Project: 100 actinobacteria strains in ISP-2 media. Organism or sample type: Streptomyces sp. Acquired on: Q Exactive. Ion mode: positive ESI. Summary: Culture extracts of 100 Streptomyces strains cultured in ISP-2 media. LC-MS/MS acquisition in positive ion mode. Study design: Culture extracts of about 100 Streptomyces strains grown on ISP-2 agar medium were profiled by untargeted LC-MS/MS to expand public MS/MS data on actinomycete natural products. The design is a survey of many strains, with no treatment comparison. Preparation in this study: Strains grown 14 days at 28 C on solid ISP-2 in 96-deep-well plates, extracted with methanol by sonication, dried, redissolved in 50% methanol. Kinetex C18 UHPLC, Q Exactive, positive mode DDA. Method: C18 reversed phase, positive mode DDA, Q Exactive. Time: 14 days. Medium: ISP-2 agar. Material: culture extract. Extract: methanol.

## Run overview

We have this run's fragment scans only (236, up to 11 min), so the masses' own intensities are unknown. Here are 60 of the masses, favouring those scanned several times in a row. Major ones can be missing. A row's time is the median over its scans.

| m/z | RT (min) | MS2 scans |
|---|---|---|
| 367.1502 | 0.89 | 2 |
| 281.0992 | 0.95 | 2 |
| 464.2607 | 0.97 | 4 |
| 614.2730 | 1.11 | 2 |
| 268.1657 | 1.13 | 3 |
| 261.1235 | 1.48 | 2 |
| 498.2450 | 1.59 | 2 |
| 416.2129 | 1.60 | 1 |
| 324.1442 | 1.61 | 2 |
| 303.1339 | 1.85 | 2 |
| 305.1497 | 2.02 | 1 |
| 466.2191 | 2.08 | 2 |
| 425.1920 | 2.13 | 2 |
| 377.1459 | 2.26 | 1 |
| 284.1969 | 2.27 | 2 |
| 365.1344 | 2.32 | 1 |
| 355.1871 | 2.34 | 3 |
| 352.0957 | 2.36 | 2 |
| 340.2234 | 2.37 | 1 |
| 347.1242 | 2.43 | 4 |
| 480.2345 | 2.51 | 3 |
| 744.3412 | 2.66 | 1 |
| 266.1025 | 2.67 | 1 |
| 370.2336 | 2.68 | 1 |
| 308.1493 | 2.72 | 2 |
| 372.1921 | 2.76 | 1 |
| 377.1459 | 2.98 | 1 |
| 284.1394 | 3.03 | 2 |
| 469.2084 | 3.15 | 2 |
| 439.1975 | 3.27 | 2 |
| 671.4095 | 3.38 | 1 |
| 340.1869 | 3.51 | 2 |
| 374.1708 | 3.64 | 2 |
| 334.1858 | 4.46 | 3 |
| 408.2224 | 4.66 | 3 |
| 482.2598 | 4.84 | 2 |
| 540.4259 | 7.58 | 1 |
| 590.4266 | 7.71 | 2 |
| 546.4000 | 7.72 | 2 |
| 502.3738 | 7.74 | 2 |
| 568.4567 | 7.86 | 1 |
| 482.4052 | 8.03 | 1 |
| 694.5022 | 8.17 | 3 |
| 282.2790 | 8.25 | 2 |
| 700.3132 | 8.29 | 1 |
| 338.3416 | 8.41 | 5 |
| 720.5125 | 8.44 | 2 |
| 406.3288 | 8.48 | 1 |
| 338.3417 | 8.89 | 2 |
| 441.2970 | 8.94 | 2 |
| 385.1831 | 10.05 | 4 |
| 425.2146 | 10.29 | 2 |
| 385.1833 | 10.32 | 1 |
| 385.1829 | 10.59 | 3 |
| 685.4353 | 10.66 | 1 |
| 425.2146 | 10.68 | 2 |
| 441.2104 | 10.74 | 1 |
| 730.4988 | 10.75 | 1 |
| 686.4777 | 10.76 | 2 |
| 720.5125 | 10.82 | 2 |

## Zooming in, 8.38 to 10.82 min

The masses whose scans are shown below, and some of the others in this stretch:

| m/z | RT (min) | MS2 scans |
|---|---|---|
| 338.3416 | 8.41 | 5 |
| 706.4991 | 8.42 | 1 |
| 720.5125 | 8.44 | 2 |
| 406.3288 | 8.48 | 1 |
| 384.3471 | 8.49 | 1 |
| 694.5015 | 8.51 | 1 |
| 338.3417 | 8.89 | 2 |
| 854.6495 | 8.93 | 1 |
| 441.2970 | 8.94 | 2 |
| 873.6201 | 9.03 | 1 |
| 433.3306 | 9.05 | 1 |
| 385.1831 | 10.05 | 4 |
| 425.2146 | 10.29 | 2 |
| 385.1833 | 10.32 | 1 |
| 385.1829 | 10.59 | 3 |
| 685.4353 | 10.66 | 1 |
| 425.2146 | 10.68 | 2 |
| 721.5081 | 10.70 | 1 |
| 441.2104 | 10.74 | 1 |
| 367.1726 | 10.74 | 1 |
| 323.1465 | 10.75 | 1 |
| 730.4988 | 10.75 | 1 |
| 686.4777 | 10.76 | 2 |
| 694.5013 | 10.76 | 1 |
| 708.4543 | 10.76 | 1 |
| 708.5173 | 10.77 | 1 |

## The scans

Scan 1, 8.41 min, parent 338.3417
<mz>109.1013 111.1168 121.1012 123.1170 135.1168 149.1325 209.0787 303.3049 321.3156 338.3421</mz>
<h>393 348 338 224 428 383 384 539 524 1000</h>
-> [M+H]+ of C22H43NO. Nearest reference: FA 22:1 amide; the fit is partial.
Peak assignments:
- 338.3421: C22H44NO+ precursor
- 321.3156: C22H41O+ loss of NH3
- 303.3049: C22H39+ loss of H2O + NH3
- 149.1325: C11H17+
- 135.1168: C10H15+
- 123.1170: C9H15+
- 121.1012: C9H13+
- 111.1168: C8H15+
- 109.1013: C8H13+

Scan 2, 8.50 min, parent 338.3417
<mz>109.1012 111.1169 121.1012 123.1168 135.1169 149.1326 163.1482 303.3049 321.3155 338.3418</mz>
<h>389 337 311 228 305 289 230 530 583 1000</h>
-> [M+H]+ of C22H43NO. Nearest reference: FA 22:1 amide; the fit is partial.
Peak assignments:
- 338.3418: C22H44NO+ precursor
- 321.3155: C22H41O+ loss of NH3
- 303.3049: C22H39+ loss of H2O + NH3
- 163.1482: C12H19+
- 149.1326: C11H17+
- 135.1169: C10H15+
- 123.1168: C9H15+
- 121.1012: C9H13+
- 111.1169: C8H15+
- 109.1012: C8H13+

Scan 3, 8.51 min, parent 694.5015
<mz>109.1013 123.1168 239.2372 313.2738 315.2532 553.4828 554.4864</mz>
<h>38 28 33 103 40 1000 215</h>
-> The ion is C36H73NO9P+.
Peak assignments:
- 553.4828: C34H65O5+
- 315.2532: C18H35O4+
- 313.2738: C19H37O3+

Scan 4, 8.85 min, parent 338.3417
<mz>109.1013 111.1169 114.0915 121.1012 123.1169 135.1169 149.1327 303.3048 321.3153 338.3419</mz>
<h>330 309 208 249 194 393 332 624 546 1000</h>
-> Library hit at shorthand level: FA 22:1 amide | C22H43NO | [M+H]+.
Peak assignments:
- 338.3419: C22H44NO+ precursor
- 321.3153: C22H41O+ loss of NH3
- 303.3048: C22H39+ loss of H2O + NH3
- 149.1327: C11H17+
- 135.1169: C10H15+
- 123.1169: C9H15+
- 121.1012: C9H13+
- 114.0915: C6H12NO+
- 111.1169: C8H15+
- 109.1013: C8H13+

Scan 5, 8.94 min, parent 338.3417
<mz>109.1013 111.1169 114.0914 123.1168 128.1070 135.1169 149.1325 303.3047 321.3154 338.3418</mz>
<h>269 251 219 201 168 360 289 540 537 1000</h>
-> C22H43NO, seen as [M+H]+: FA 22:1 amide.
Peak assignments:
- 338.3418: C22H44NO+ precursor
- 321.3154: C22H41O+ loss of NH3
- 303.3047: C22H39+ loss of H2O + NH3
- 149.1325: C11H17+
- 135.1169: C10H15+
- 128.1070: C7H14NO+
- 123.1168: C9H15+
- 114.0914: C6H12NO+
- 111.1169: C8H15+
- 109.1013: C8H13+

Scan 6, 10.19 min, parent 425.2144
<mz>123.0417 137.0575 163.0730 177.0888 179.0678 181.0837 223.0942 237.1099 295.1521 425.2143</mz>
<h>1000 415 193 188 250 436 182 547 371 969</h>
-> C20H34NaO8+; most likely C20H34O8 as [M+Na]+. No structure assigned.
Peak assignments:
- 425.2143: C20H34NaO8+ precursor
- 295.1521: C14H24NaO5+
- 237.1099: C11H18NaO4+
- 223.0942: C10H16NaO4+
- 181.0837: C8H14NaO3+
- 179.0678: C8H12NaO3+
- 177.0888: C9H14NaO2+
- 163.0730: C8H12NaO2+
- 137.0575: C6H10NaO2+
- 123.0417: C5H8NaO2+

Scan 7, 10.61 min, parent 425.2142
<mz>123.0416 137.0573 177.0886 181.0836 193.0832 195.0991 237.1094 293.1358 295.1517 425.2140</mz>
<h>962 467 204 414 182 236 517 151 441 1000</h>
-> C20H34NaO8+; most likely C20H34O8 as [M+Na]+. No structure assigned.
Peak assignments:
- 425.2140: C20H34NaO8+ precursor
- 295.1517: C14H24NaO5+
- 293.1358: C14H22NaO5+
- 237.1094: C11H18NaO4+
- 195.0991: C9H16NaO3+
- 193.0832: C9H14NaO3+
- 181.0836: C8H14NaO3+
- 177.0886: C9H14NaO2+
- 137.0573: C6H10NaO2+
- 123.0416: C5H8NaO2+

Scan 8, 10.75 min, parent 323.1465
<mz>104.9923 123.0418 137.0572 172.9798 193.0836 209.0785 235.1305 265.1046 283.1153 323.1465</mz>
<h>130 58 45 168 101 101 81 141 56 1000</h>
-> Tentative composition C15H24NaO6+.
Peak assignments:
- 323.1465: C15H24NaO6+ precursor
- 283.1153: C12H20NaO6+ loss of C3H4
- 265.1046: C12H18NaO5+ loss of C3H6O
- 235.1305: C12H20NaO3+ loss of C3H4O3
- 209.0785: C9H14NaO4+
- 193.0836: C9H14NaO3+
- 137.0572: C6H10NaO2+
- 123.0418: C5H8NaO2+

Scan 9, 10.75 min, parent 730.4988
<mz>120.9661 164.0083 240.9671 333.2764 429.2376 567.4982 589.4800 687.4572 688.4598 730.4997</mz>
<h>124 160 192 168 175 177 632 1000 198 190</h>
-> Likely the lipid PE 32:0;O (C37H74NO9P, [M+Na]+).
Peak assignments:
- 730.4997: C37H74NNaO9P+ precursor
- 687.4572: C35H69NaO9P+ loss of C2H5N
- 589.4800: C35H66NaO5+
- 429.2376: C20H39NaO6P+
- 333.2764: C20H38NaO2+
- 164.0083: C2H8NNaO4P+

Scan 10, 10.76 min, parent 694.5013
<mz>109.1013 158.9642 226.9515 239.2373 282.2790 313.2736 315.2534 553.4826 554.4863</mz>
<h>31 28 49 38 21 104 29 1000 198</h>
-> The ion is C36H73NO9P+.
Peak assignments:
- 553.4826: C34H65O5+
- 313.2736: C19H37O3+

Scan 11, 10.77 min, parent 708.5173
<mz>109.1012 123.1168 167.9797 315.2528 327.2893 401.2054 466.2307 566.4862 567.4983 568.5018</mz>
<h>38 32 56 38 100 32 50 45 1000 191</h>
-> Elutes with scan 9, and the two masses fit one molecule, C37H74NO9P, as [M+Na]+ there and [M+H]+ here. So this ion is probably C37H75NO9P+.
Peak assignments:
- 567.4983: C35H67O5+
- 327.2893: C20H39O3+

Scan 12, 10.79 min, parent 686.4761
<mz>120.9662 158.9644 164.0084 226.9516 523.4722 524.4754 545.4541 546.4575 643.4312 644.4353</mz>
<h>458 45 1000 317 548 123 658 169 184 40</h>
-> C35H70NNaO8P+; most likely C35H70NO8P as [M+Na]+. No structure assigned.
Peak assignments:
- 643.4312: C33H65NaO8P+ loss of C2H5N
- 545.4541: C33H62NaO4+
- 164.0084: C2H8NNaO4P+

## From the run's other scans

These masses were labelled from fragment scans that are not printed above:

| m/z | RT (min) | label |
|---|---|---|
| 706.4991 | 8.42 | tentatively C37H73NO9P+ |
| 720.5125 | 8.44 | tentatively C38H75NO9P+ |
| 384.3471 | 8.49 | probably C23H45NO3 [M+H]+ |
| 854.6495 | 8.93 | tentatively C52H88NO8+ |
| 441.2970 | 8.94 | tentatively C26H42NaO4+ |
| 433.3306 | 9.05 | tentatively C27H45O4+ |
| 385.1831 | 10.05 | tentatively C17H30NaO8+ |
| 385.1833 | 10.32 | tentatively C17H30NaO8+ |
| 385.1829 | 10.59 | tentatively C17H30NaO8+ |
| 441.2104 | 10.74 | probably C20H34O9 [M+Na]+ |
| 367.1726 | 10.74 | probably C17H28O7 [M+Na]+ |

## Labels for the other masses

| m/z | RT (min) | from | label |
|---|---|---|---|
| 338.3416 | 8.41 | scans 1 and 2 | tentatively FA 22:1 amide or an isomer, C22H43NO [M+H]+, usually a lab contaminant |
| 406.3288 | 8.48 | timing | probably [M+Na]+ of the molecule that gives 384.3471 (C23H45NO3) |
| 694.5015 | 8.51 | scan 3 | C36H73NO9P+ |
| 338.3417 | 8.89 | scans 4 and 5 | putatively FA 22:1 amide, C22H43NO [M+H]+, usually a lab contaminant |
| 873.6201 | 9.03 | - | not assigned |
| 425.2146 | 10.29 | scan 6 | probably C20H34O8 [M+Na]+ |
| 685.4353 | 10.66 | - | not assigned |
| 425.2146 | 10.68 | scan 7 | probably C20H34O8 [M+Na]+ |
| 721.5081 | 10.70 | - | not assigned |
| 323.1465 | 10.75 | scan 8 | tentatively C15H24NaO6+ |
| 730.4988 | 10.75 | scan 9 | likely PE 32:0;O, C37H74NO9P [M+Na]+ |
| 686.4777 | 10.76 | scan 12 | probably C35H70NO8P [M+Na]+ |
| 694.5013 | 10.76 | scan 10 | C36H73NO9P+ |
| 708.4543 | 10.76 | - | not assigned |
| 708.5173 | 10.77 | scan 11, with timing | probably [M+H]+ of the molecule that gives 730.4988 (likely PE 32:0;O) |

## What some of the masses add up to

- At 8.49 min, 2 masses probably come from one molecule, C23H45NO3: 384.3471 [M+H]+ and 406.3288 [M+Na]+.
- At 10.75 min, 2 masses probably come from one molecule, likely PE 32:0;O (C37H74NO9P): 730.4988 [M+Na]+ and 708.5173 [M+H]+.